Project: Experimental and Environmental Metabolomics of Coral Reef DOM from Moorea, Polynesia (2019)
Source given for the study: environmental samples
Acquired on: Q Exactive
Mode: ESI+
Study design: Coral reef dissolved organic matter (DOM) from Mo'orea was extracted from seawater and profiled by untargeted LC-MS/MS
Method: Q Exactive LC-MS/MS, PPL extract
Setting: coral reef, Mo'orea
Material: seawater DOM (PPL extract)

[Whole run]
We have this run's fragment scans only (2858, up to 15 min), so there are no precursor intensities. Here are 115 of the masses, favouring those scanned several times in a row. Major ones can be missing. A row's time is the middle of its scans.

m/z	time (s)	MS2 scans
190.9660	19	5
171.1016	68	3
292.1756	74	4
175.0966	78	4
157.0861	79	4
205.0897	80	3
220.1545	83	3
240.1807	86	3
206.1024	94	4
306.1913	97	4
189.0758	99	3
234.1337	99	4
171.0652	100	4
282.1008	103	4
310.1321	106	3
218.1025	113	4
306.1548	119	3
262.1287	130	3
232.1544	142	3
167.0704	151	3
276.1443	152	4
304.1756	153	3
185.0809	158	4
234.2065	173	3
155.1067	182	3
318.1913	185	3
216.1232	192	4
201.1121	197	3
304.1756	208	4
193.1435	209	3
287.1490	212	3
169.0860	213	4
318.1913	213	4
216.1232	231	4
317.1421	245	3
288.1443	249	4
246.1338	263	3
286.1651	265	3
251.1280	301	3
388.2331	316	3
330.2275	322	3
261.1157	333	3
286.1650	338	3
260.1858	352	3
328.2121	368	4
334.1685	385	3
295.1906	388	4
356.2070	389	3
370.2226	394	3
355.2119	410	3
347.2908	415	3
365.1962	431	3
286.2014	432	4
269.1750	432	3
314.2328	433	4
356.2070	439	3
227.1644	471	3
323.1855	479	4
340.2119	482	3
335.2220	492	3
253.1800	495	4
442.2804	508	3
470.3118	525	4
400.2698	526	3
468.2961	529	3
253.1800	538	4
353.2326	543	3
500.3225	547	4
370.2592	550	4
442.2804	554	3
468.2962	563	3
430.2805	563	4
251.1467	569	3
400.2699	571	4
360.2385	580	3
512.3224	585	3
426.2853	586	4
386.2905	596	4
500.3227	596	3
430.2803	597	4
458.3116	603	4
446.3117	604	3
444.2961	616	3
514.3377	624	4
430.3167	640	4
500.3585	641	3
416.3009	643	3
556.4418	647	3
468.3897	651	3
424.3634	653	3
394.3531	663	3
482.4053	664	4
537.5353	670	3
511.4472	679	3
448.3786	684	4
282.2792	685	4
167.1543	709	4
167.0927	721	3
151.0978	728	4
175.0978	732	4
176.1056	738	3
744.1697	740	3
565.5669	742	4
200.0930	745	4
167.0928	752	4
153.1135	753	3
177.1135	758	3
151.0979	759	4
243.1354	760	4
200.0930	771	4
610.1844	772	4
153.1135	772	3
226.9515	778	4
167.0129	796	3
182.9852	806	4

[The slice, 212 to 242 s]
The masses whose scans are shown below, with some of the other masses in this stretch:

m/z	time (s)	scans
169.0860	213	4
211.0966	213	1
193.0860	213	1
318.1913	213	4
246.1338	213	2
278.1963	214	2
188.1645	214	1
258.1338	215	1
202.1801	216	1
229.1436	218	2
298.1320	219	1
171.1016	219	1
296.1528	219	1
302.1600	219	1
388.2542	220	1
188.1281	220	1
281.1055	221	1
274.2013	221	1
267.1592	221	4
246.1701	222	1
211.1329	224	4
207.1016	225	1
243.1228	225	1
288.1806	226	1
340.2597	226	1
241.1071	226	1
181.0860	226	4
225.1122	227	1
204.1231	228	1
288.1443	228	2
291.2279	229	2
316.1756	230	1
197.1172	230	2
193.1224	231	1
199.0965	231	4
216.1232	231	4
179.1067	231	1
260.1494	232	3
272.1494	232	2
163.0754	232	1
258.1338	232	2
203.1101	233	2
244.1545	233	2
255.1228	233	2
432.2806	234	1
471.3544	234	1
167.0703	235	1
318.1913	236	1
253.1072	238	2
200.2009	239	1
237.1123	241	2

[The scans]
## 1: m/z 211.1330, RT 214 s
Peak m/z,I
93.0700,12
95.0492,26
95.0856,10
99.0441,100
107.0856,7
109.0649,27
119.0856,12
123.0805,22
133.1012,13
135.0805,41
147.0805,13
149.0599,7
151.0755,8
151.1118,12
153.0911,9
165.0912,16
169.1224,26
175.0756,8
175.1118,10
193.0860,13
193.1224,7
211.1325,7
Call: Composition C12H19O3+; not identified further.
Peak assignments: m/z 93.0700 C7H9+ | m/z 95.0492 C6H7O+ | m/z 95.0856 C7H11+ | m/z 99.0441 C5H7O2+ | m/z 107.0856 C8H11+ | m/z 109.0649 C7H9O+ | m/z 119.0856 C9H11+ (loss of C3H8O3) | m/z 147.0805 C10H11O+ | m/z 149.0599 C9H9O2+ | m/z 151.0755 C9H11O2+ (loss of C3H8O) | m/z 151.1118 C10H15O+ (loss of C2H4O2) | m/z 169.1224 C10H17O2+ (loss of C2H2O) | m/z 175.1118 C12H15O+ (loss of 2 H2O) | m/z 193.1224 C12H17O2+ (loss of H2O) | m/z 211.1325 C12H19O3+ precursor

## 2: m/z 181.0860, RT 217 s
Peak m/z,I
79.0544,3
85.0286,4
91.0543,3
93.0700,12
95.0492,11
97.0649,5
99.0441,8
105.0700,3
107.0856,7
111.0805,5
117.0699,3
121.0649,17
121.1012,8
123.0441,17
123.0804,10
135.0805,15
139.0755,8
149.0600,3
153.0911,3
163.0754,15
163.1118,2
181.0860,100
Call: Composition C10H13O3+; not identified further.
Peak assignments: m/z 79.0544 C6H7+ | m/z 85.0286 C4H5O2+ (loss of C6H8O) | m/z 91.0543 C7H7+ (loss of C3H6O3) | m/z 93.0700 C7H9+ (loss of C3H4O3) | m/z 95.0492 C6H7O+ (loss of C4H6O2) | m/z 97.0649 C6H9O+ (loss of C4H4O2) | m/z 99.0441 C5H7O2+ (loss of C5H6O) | m/z 105.0700 C8H9+ (loss of C2H4O3) | m/z 107.0856 C8H11+ (loss of C2H2O3) | m/z 111.0805 C7H11O+ (loss of C3H2O2) | m/z 117.0699 C9H9+ (loss of CH2O2 + H2O) | m/z 121.0649 C8H9O+ (loss of C2H4O2) | m/z 123.0441 C7H7O2+ (loss of C3H6O) | m/z 149.0600 C9H9O2+ (loss of CH4O) | m/z 163.0754 C10H11O2+ (loss of H2O) | m/z 181.0860 C10H13O3+ precursor

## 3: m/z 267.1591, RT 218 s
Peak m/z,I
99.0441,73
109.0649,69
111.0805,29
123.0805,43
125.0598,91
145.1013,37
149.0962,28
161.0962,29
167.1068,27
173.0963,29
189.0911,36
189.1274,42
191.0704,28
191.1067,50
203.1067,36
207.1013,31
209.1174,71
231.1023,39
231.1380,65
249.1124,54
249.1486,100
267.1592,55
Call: Composition C15H23O4+; not identified further.
Peak assignments: m/z 99.0441 C5H7O2+ | m/z 109.0649 C7H9O+ | m/z 111.0805 C7H11O+ | m/z 145.1013 C11H13+ | m/z 161.0962 C11H13O+ | m/z 167.1068 C10H15O2+ | m/z 173.0963 C12H13O+ | m/z 189.0911 C12H13O2+ | m/z 189.1274 C13H17O+ (loss of C2H6O3) | m/z 191.1067 C12H15O2+ (loss of C3H8O2) | m/z 203.1067 C13H15O2+ | m/z 207.1013 C12H15O3+ (loss of C3H8O) | m/z 209.1174 C12H17O3+ (loss of C3H6O) | m/z 231.1380 C15H19O2+ (loss of 2 H2O) | m/z 249.1486 C15H21O3+ (loss of H2O) | m/z 267.1592 C15H23O4+ precursor

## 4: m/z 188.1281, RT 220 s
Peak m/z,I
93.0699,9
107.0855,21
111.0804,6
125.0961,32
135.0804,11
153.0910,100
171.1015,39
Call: Likely formula C9H14O3 ([M+NH4]+, ion C9H18NO3+). Likely class: Lactones.
Chance of each structure for C9H14O3 [M+NH4]+: 5-(4-oxopentyl)oxolan-2-one, CC(=O)CCCC1CCC(=O)O1 22% | 6-(3-oxobutyl)oxan-2-one, CC(=O)CCC1CCCC(=O)O1 4% | other 74%
Peak assignments: m/z 93.0699 C7H9+ | m/z 107.0855 C8H11+ | m/z 111.0804 C7H11O+ (loss of C2H7NO2) | m/z 125.0961 C8H13O+ (loss of CH5NO2) | m/z 171.1015 C9H15O3+ (loss of NH3)

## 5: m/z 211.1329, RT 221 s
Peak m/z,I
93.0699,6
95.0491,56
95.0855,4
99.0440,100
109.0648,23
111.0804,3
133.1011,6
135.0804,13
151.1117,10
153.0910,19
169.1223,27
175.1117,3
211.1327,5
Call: Composition C12H19O3+; not identified further.
Peak assignments: m/z 93.0699 C7H9+ | m/z 95.0491 C6H7O+ | m/z 99.0440 C5H7O2+ | m/z 109.0648 C7H9O+ | m/z 151.1117 C10H15O+ (loss of C2H4O2) | m/z 169.1223 C10H17O2+ (loss of C2H2O) | m/z 211.1327 C12H19O3+ precursor

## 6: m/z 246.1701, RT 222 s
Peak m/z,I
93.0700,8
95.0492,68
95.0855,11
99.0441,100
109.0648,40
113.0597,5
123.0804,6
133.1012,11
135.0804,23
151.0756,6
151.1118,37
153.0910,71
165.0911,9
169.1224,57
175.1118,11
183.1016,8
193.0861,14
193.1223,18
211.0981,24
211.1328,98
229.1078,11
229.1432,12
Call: Composition C12H24NO4+; not identified further.
Peak assignments: m/z 93.0700 C7H9+ | m/z 95.0492 C6H7O+ | m/z 95.0855 C7H11+ | m/z 99.0441 C5H7O2+ | m/z 109.0648 C7H9O+ | m/z 113.0597 C6H9O2+ | m/z 151.0756 C9H11O2+ | m/z 151.1118 C10H15O+ | m/z 169.1224 C10H17O2+ (loss of C2H7NO2) | m/z 175.1118 C12H15O+ | m/z 183.1016 C10H15O3+ | m/z 193.1223 C12H17O2+ (loss of 2 H2O + NH3) | m/z 211.1328 C12H19O3+ (loss of H2O + NH3) | m/z 229.1432 C12H21O4+ (loss of NH3)

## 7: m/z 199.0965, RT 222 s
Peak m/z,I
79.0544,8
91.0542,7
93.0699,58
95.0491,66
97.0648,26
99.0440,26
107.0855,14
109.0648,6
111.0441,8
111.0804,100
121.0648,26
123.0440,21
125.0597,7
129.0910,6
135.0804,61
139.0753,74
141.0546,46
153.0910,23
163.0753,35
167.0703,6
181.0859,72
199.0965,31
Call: Composition C10H15O4+; not identified further.
Peak assignments: m/z 79.0544 C6H7+ | m/z 91.0542 C7H7+ | m/z 93.0699 C7H9+ | m/z 95.0491 C6H7O+ | m/z 97.0648 C6H9O+ | m/z 99.0440 C5H7O2+ | m/z 107.0855 C8H11+ (loss of C2H4O4) | m/z 109.0648 C7H9O+ (loss of C3H6O3) | m/z 111.0441 C6H7O2+ (loss of C4H8O2) | m/z 111.0804 C7H11O+ (loss of C3H4O3) | m/z 121.0648 C8H9O+ (loss of C2H6O3) | m/z 123.0440 C7H7O2+ (loss of C3H8O2) | m/z 129.0910 C7H13O2+ (loss of C3H2O2) | m/z 141.0546 C7H9O3+ (loss of C3H6O) | m/z 163.0753 C10H11O2+ (loss of 2 H2O) | m/z 167.0703 C9H11O3+ (loss of CH4O) | m/z 181.0859 C10H13O3+ (loss of H2O) | m/z 199.0965 C10H15O4+ precursor

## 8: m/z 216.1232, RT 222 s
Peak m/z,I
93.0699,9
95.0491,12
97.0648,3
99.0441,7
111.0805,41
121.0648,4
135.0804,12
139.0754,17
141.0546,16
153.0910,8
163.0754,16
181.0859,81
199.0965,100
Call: Likely formula C10H14O4 ([M+NH4]+, ion C10H18NO4+).
Chance of each structure for C10H14O4 [M+NH4]+: 1-(2-methyl-5-oxooxolan-2-yl)pentane-1,4-dione, CC(=O)CCC(=O)C1(C)CCC(=O)O1 15% | 5-methyl-5-[(5-oxooxolan-2-yl)methyl]oxolan-2-one, CC1(CC2CCC(=O)O2)CCC(=O)O1 3% | other 82%
Peak assignments: m/z 93.0699 C7H9+ | m/z 95.0491 C6H7O+ | m/z 99.0441 C5H7O2+ | m/z 111.0805 C7H11O+ | m/z 121.0648 C8H9O+ | m/z 141.0546 C7H9O3+ (loss of C3H9NO) | m/z 163.0754 C10H11O2+ (loss of 2 H2O + NH3) | m/z 181.0859 C10H13O3+ (loss of H2O + NH3) | m/z 199.0965 C10H15O4+ (loss of NH3)

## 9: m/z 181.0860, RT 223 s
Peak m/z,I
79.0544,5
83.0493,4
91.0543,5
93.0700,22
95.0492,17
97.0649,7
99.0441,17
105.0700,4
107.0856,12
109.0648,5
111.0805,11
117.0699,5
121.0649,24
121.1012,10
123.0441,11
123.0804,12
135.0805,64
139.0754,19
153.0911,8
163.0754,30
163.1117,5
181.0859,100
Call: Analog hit: 3,4-dihydroxyphenylglycol | OCC(O)c1ccc(O)c(O)c1 | [M+H-H2O]+ | delta +28.0313 | +C2H4. Ion formula C10H13O3+. The formula is firmer than the structure.
Peak assignments: m/z 79.0544 C6H7+ | m/z 83.0493 C5H7O+ (loss of C5H6O2) | m/z 93.0700 C7H9+ (loss of C3H4O3) | m/z 95.0492 C6H7O+ (loss of C4H6O2) | m/z 97.0649 C6H9O+ (loss of C4H4O2) | m/z 107.0856 C8H11+ (loss of C2H2O3) | m/z 111.0805 C7H11O+ (loss of C3H2O2) | m/z 121.0649 C8H9O+ (loss of C2H4O2) | m/z 123.0441 C7H7O2+ (loss of C3H6O) | m/z 163.0754 C10H11O2+ (loss of H2O) | m/z 181.0859 C10H13O3+ precursor

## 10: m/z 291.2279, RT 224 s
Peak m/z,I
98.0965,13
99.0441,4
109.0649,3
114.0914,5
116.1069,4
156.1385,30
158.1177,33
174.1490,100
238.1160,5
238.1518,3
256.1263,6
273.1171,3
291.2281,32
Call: Likely formula C14H30N2O4 ([M+H]+, ion C14H31N2O4+). Likely class: Carboxylic acids and derivatives.
Peak assignments: m/z 98.0965 C6H12N+ | m/z 99.0441 C5H7O2+ | m/z 114.0914 C6H12NO+ | m/z 116.1069 C6H14NO+ | m/z 156.1385 C9H18NO+ | m/z 158.1177 C8H16NO2+ | m/z 174.1490 C9H20NO2+ | m/z 291.2281 C14H31N2O4+ precursor

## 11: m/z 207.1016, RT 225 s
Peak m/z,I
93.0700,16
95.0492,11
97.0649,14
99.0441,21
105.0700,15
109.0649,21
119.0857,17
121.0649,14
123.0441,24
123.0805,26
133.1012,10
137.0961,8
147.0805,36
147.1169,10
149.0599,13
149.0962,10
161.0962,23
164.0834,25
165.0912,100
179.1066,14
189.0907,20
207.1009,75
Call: Composition C12H15O3+; not identified further.
Peak assignments: m/z 93.0700 C7H9+ | m/z 95.0492 C6H7O+ | m/z 97.0649 C6H9O+ | m/z 99.0441 C5H7O2+ | m/z 105.0700 C8H9+ | m/z 109.0649 C7H9O+ (loss of C5H6O2) | m/z 119.0857 C9H11+ (loss of C3H4O3) | m/z 121.0649 C8H9O+ (loss of C4H6O2) | m/z 123.0441 C7H7O2+ (loss of C5H8O) | m/z 137.0961 C9H13O+ (loss of C3H2O2) | m/z 147.0805 C10H11O+ (loss of C2H4O2) | m/z 149.0599 C9H9O2+ (loss of C3H6O) | m/z 161.0962 C11H13O+ (loss of CH2O2) | m/z 164.0834 C10H12O2+• | m/z 179.1066 C11H15O2+ (loss of CO) | m/z 189.0907 C12H13O2+ (loss of H2O) | m/z 207.1009 C12H15O3+ precursor

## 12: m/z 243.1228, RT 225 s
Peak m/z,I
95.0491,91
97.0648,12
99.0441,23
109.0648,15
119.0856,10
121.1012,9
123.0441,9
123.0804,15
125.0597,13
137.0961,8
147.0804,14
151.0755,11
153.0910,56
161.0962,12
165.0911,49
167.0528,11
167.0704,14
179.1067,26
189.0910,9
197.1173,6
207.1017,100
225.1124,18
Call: Composition C12H19O5+; not identified further.
Peak assignments: m/z 95.0491 C6H7O+ | m/z 97.0648 C6H9O+ | m/z 99.0441 C5H7O2+ | m/z 109.0648 C7H9O+ | m/z 119.0856 C9H11+ | m/z 123.0441 C7H7O2+ | m/z 137.0961 C9H13O+ | m/z 147.0804 C10H11O+ | m/z 151.0755 C9H11O2+ (loss of C3H8O3) | m/z 161.0962 C11H13O+ | m/z 167.0704 C9H11O3+ (loss of C3H8O2) | m/z 179.1067 C11H15O2+ (loss of CH2O2 + H2O) | m/z 189.0910 C12H13O2+ (loss of 3 H2O) | m/z 197.1173 C11H17O3+ (loss of CH2O2) | m/z 207.1017 C12H15O3+ (loss of 2 H2O) | m/z 225.1124 C12H17O4+ (loss of H2O)

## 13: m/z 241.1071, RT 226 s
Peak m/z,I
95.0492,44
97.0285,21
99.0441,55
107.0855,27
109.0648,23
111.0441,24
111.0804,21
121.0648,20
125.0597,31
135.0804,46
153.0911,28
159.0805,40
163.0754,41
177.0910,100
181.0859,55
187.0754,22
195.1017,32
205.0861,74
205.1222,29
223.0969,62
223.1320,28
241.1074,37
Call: Composition C12H17O5+; not identified further.
Peak assignments: m/z 95.0492 C6H7O+ | m/z 97.0285 C5H5O2+ | m/z 99.0441 C5H7O2+ | m/z 107.0855 C8H11+ | m/z 109.0648 C7H9O+ | m/z 111.0441 C6H7O2+ | m/z 111.0804 C7H11O+ | m/z 121.0648 C8H9O+ | m/z 159.0805 C11H11O+ | m/z 163.0754 C10H11O2+ (loss of C2H6O3) | m/z 177.0910 C11H13O2+ (loss of CH2O2 + H2O) | m/z 181.0859 C10H13O3+ (loss of C2H4O2) | m/z 187.0754 C12H11O2+ (loss of 3 H2O) | m/z 195.1017 C11H15O3+ (loss of CH2O2) | m/z 205.0861 C12H13O3+ (loss of 2 H2O) | m/z 223.0969 C12H15O4+ (loss of H2O) | m/z 241.1074 C12H17O5+ precursor

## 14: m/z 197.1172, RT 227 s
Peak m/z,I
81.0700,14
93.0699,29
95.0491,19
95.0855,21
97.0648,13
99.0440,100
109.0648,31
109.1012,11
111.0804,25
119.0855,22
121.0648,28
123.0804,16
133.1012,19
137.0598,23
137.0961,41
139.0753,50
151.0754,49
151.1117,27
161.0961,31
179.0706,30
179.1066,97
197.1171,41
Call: Composition C11H17O3+; not identified further.
Peak assignments: m/z 81.0700 C6H9+ | m/z 93.0699 C7H9+ | m/z 95.0491 C6H7O+ | m/z 95.0855 C7H11+ | m/z 97.0648 C6H9O+ | m/z 99.0440 C5H7O2+ (loss of C6H10O) | m/z 109.0648 C7H9O+ (loss of C4H8O2) | m/z 109.1012 C8H13+ (loss of C3H4O3) | m/z 111.0804 C7H11O+ (loss of C4H6O2) | m/z 119.0855 C9H11+ (loss of C2H6O3) | m/z 121.0648 C8H9O+ (loss of C3H8O2) | m/z 137.0598 C8H9O2+ (loss of C3H8O) | m/z 137.0961 C9H13O+ (loss of C2H4O2) | m/z 151.0754 C9H11O2+ (loss of C2H6O) | m/z 151.1117 C10H15O+ (loss of CH2O2) | m/z 161.0961 C11H13O+ (loss of 2 H2O) | m/z 179.1066 C11H15O2+ (loss of H2O) | m/z 197.1171 C11H17O3+ precursor

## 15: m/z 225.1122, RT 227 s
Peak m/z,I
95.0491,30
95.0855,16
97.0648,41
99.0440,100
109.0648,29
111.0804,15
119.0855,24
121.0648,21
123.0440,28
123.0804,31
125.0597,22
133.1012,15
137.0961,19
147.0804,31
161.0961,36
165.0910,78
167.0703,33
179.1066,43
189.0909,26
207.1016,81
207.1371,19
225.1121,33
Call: Composition C12H17O4+; not identified further.
Peak assignments: m/z 95.0491 C6H7O+ | m/z 95.0855 C7H11+ | m/z 97.0648 C6H9O+ | m/z 99.0440 C5H7O2+ | m/z 109.0648 C7H9O+ | m/z 111.0804 C7H11O+ | m/z 119.0855 C9H11+ | m/z 121.0648 C8H9O+ | m/z 123.0440 C7H7O2+ | m/z 137.0961 C9H13O+ (loss of C3H4O3) | m/z 147.0804 C10H11O+ (loss of C2H6O3) | m/z 161.0961 C11H13O+ (loss of CH2O2 + H2O) | m/z 167.0703 C9H11O3+ (loss of C3H6O) | m/z 179.1066 C11H15O2+ (loss of CH2O2) | m/z 189.0909 C12H13O2+ (loss of 2 H2O) | m/z 207.1016 C12H15O3+ (loss of H2O) | m/z 225.1121 C12H17O4+ precursor

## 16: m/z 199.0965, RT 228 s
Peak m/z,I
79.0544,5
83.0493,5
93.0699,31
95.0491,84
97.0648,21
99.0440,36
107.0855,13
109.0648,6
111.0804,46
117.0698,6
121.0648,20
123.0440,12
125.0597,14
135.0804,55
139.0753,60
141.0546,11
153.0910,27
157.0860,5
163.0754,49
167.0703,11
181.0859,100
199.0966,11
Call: Composition C10H15O4+; not identified further.
Peak assignments: m/z 79.0544 C6H7+ | m/z 83.0493 C5H7O+ | m/z 93.0699 C7H9+ | m/z 95.0491 C6H7O+ | m/z 97.0648 C6H9O+ | m/z 99.0440 C5H7O2+ | m/z 107.0855 C8H11+ (loss of C2H4O4) | m/z 109.0648 C7H9O+ (loss of C3H6O3) | m/z 111.0804 C7H11O+ (loss of C3H4O3) | m/z 117.0698 C9H9+ | m/z 121.0648 C8H9O+ (loss of C2H6O3) | m/z 123.0440 C7H7O2+ (loss of C3H8O2) | m/z 141.0546 C7H9O3+ (loss of C3H6O) | m/z 157.0860 C8H13O3+ (loss of C2H2O) | m/z 163.0754 C10H11O2+ (loss of 2 H2O) | m/z 167.0703 C9H11O3+ (loss of CH4O) | m/z 181.0859 C10H13O3+ (loss of H2O) | m/z 199.0966 C10H15O4+ precursor

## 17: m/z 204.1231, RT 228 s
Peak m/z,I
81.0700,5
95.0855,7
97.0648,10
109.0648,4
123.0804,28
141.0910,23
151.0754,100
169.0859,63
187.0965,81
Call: Composition C9H18NO4+; not identified further.
Peak assignments: m/z 81.0700 C6H9+ | m/z 95.0855 C7H11+ | m/z 97.0648 C6H9O+ | m/z 109.0648 C7H9O+ | m/z 141.0910 C8H13O2+ (loss of CH5NO2) | m/z 151.0754 C9H11O2+ (loss of 2 H2O + NH3) | m/z 169.0859 C9H13O3+ (loss of H2O + NH3) | m/z 187.0965 C9H15O4+ (loss of NH3)

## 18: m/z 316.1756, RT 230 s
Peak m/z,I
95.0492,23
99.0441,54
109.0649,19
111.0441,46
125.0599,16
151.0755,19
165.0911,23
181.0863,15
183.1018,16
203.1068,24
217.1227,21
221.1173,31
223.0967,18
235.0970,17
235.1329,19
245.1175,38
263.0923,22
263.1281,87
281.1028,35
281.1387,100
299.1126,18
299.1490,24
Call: Likely formula C15H22O6 ([M+NH4]+, ion C15H26NO6+).
Peak assignments: m/z 95.0492 C6H7O+ | m/z 99.0441 C5H7O2+ | m/z 109.0649 C7H9O+ | m/z 111.0441 C6H7O2+ | m/z 151.0755 C9H11O2+ | m/z 181.0863 C10H13O3+ | m/z 183.1018 C10H15O3+ | m/z 203.1068 C13H15O2+ | m/z 217.1227 C14H17O2+ | m/z 221.1173 C13H17O3+ | m/z 223.0967 C12H15O4+ | m/z 235.0970 C13H15O4+ | m/z 235.1329 C14H19O3+ | m/z 245.1175 C15H17O3+ | m/z 263.1281 C15H19O4+ (loss of 2 H2O + NH3) | m/z 281.1387 C15H21O5+ (loss of H2O + NH3) | m/z 299.1490 C15H23O6+ (loss of NH3)

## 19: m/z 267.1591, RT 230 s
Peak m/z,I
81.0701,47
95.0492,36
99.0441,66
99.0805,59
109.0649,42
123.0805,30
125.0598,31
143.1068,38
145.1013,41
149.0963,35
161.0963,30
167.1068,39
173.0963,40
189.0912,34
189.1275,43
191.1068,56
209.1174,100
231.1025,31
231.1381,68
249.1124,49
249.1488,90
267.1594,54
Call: Composition C15H23O4+; not identified further.
Peak assignments: m/z 81.0701 C6H9+ | m/z 95.0492 C6H7O+ | m/z 99.0441 C5H7O2+ | m/z 99.0805 C6H11O+ | m/z 109.0649 C7H9O+ | m/z 143.1068 C8H15O2+ | m/z 145.1013 C11H13+ | m/z 161.0963 C11H13O+ | m/z 167.1068 C10H15O2+ | m/z 173.0963 C12H13O+ | m/z 189.0912 C12H13O2+ | m/z 189.1275 C13H17O+ (loss of C2H6O3) | m/z 191.1068 C12H15O2+ (loss of C3H8O2) | m/z 209.1174 C12H17O3+ (loss of C3H6O) | m/z 231.1381 C15H19O2+ (loss of 2 H2O) | m/z 249.1488 C15H21O3+ (loss of H2O) | m/z 267.1594 C15H23O4+ precursor

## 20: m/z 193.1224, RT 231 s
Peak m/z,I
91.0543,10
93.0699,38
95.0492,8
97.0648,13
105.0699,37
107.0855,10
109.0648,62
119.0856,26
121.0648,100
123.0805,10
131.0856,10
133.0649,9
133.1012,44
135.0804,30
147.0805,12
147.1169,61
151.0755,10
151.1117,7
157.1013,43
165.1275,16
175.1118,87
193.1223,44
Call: Composition C12H17O2+; not identified further.
Peak assignments: m/z 91.0543 C7H7+ | m/z 93.0699 C7H9+ | m/z 95.0492 C6H7O+ (loss of C6H10O) | m/z 97.0648 C6H9O+ (loss of C6H8O) | m/z 105.0699 C8H9+ (loss of C4H8O2) | m/z 107.0855 C8H11+ (loss of C4H6O2) | m/z 109.0648 C7H9O+ (loss of C5H8O) | m/z 119.0856 C9H11+ (loss of C3H6O2) | m/z 121.0648 C8H9O+ (loss of C4H8O) | m/z 131.0856 C10H11+ (loss of C2H6O2) | m/z 133.0649 C9H9O+ (loss of C3H8O) | m/z 147.0805 C10H11O+ (loss of C2H6O) | m/z 147.1169 C11H15+ (loss of CH2O2) | m/z 151.0755 C9H11O2+ (loss of C3H6) | m/z 151.1117 C10H15O+ (loss of C2H2O) | m/z 157.1013 C12H13+ (loss of 2 H2O) | m/z 165.1275 C11H17O+ (loss of CO) | m/z 175.1118 C12H15O+ (loss of H2O) | m/z 193.1223 C12H17O2+ precursor

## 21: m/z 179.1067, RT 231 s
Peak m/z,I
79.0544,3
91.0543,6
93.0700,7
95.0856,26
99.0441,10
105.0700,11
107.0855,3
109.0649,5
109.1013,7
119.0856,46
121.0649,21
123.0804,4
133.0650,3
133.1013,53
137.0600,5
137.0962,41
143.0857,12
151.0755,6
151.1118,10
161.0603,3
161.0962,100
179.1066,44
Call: Composition C11H15O2+; not identified further.
Peak assignments: m/z 91.0543 C7H7+ (loss of C4H8O2) | m/z 93.0700 C7H9+ (loss of C4H6O2) | m/z 95.0856 C7H11+ (loss of C4H4O2) | m/z 99.0441 C5H7O2+ (loss of C6H8) | m/z 105.0700 C8H9+ (loss of C3H6O2) | m/z 109.0649 C7H9O+ (loss of C4H6O) | m/z 109.1013 C8H13+ (loss of C3H2O2) | m/z 119.0856 C9H11+ (loss of C2H4O2) | m/z 121.0649 C8H9O+ (loss of C3H6O) | m/z 137.0600 C8H9O2+ (loss of C3H6) | m/z 137.0962 C9H13O+ (loss of C2H2O) | m/z 143.0857 C11H11+ (loss of 2 H2O) | m/z 151.0755 C9H11O2+ (loss of C2H4) | m/z 151.1118 C10H15O+ (loss of CO) | m/z 161.0962 C11H13O+ (loss of H2O) | m/z 179.1066 C11H15O2+ precursor

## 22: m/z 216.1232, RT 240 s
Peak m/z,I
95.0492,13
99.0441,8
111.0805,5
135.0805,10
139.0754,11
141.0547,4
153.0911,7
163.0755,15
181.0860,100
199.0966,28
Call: Likely formula C10H14O4 ([M+NH4]+, ion C10H18NO4+).
Peak assignments: m/z 95.0492 C6H7O+ | m/z 99.0441 C5H7O2+ | m/z 111.0805 C7H11O+ | m/z 163.0755 C10H11O2+ (loss of 2 H2O + NH3) | m/z 181.0860 C10H13O3+ (loss of H2O + NH3) | m/z 199.0966 C10H15O4+ (loss of NH3)

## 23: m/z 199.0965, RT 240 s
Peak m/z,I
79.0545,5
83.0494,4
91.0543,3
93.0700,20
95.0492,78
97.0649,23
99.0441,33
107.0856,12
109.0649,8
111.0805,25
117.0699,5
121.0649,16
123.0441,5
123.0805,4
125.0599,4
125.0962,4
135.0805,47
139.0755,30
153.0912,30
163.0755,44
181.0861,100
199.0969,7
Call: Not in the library, but it fragments like 7,8-dihydroxy-3,5,7-trimethyl-8,8a-dihydro-1H-isochromen-6(7H)-one (CC1=CC2=C(C)C(=O)C(C)(O)C(O)C2CO1) offset by -26.0157 = -C2H2. That gives C10H14O4 ([M+H]+). The link is tentative.
Peak assignments: m/z 79.0545 C6H7+ | m/z 83.0494 C5H7O+ | m/z 91.0543 C7H7+ | m/z 93.0700 C7H9+ | m/z 95.0492 C6H7O+ | m/z 97.0649 C6H9O+ | m/z 107.0856 C8H11+ (loss of C2H4O4) | m/z 109.0649 C7H9O+ (loss of C3H6O3) | m/z 111.0805 C7H11O+ (loss of C3H4O3) | m/z 117.0699 C9H9+ | m/z 121.0649 C8H9O+ (loss of C2H6O3) | m/z 123.0441 C7H7O2+ (loss of C3H8O2) | m/z 125.0962 C8H13O+ (loss of C2H2O3) | m/z 163.0755 C10H11O2+ (loss of 2 H2O) | m/z 181.0861 C10H13O3+ (loss of H2O) | m/z 199.0969 C10H15O4+ precursor

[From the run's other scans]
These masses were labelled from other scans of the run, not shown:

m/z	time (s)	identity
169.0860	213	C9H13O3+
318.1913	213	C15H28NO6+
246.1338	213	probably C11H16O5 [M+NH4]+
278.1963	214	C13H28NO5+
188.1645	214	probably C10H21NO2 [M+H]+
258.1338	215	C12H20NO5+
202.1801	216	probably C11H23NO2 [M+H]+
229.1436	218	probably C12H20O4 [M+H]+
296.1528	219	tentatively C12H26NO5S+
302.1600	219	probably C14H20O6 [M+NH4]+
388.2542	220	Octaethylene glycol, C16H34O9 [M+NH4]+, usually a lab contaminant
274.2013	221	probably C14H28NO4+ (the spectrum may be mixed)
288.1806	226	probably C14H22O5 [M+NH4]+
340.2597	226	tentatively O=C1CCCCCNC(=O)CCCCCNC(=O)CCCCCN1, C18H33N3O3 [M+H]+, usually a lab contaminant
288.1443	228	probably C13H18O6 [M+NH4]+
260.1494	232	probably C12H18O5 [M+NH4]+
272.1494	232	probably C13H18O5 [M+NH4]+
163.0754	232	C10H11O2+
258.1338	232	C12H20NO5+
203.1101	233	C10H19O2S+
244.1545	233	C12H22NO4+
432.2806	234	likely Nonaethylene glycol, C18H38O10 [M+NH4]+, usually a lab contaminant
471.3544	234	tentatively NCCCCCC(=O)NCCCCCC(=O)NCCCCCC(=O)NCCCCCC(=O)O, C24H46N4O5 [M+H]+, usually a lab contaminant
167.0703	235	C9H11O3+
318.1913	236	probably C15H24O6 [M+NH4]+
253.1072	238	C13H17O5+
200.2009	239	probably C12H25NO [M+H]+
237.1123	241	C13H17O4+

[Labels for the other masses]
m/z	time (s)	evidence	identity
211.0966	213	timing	probably [M+H-H2O]+ of the molecule that gives 246.1338 (C11H16O5)
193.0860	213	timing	probably [M+H-2H2O]+ of the molecule that gives 246.1338 (C11H16O5)
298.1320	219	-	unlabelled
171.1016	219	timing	probably [M+H]+ of the molecule that gives 188.1281 (C9H14O3)
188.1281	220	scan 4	probably C9H14O3 [M+NH4]+
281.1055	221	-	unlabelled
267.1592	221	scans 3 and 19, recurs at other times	C15H23O4+ (perhaps background, or a peak's tail)
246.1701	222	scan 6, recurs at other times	C12H24NO4+ (perhaps background, or a peak's tail)
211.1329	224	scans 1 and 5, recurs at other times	C12H19O3+ (perhaps background, or a peak's tail)
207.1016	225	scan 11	C12H15O3+
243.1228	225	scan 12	C12H19O5+
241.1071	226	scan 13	C12H17O5+
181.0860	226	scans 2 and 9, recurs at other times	C10H13O3+ (perhaps background, or a peak's tail)
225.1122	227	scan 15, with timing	probably [M+H-H2O]+ of the molecule that gives 260.1494 (C12H18O5)
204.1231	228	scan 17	C9H18NO4+
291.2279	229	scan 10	probably C14H30N2O4 [M+H]+
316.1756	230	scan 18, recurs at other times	probably C15H22O6 [M+NH4]+ (perhaps background, or a peak's tail)
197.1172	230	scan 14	C11H17O3+
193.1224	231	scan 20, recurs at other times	C12H17O2+ (perhaps background, or a peak's tail)
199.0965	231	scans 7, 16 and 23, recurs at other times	probably C10H14O4 [M+H]+ (perhaps background, or a peak's tail)
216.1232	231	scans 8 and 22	probably C10H14O4 [M+NH4]+
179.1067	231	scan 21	C11H15O2+
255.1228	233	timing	probably [M+H]+ of the molecule that gives 272.1494 (C13H18O5)

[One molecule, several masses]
- At 213 s, 3 masses probably come from one molecule, C11H16O5: 246.1338 [M+NH4]+, 211.0966 [M+H-H2O]+ and 193.0860 [M+H-2H2O]+.
- At 220 s, 2 masses probably come from one molecule, C9H14O3: 188.1281 [M+NH4]+ and 171.1016 [M+H]+.
- At 232 s, 2 masses probably come from one molecule, C12H18O5: 260.1494 [M+NH4]+ and 225.1122 [M+H-H2O]+.
- At 232 s, 2 masses probably come from one molecule, C13H18O5: 272.1494 [M+NH4]+ and 255.1228 [M+H]+.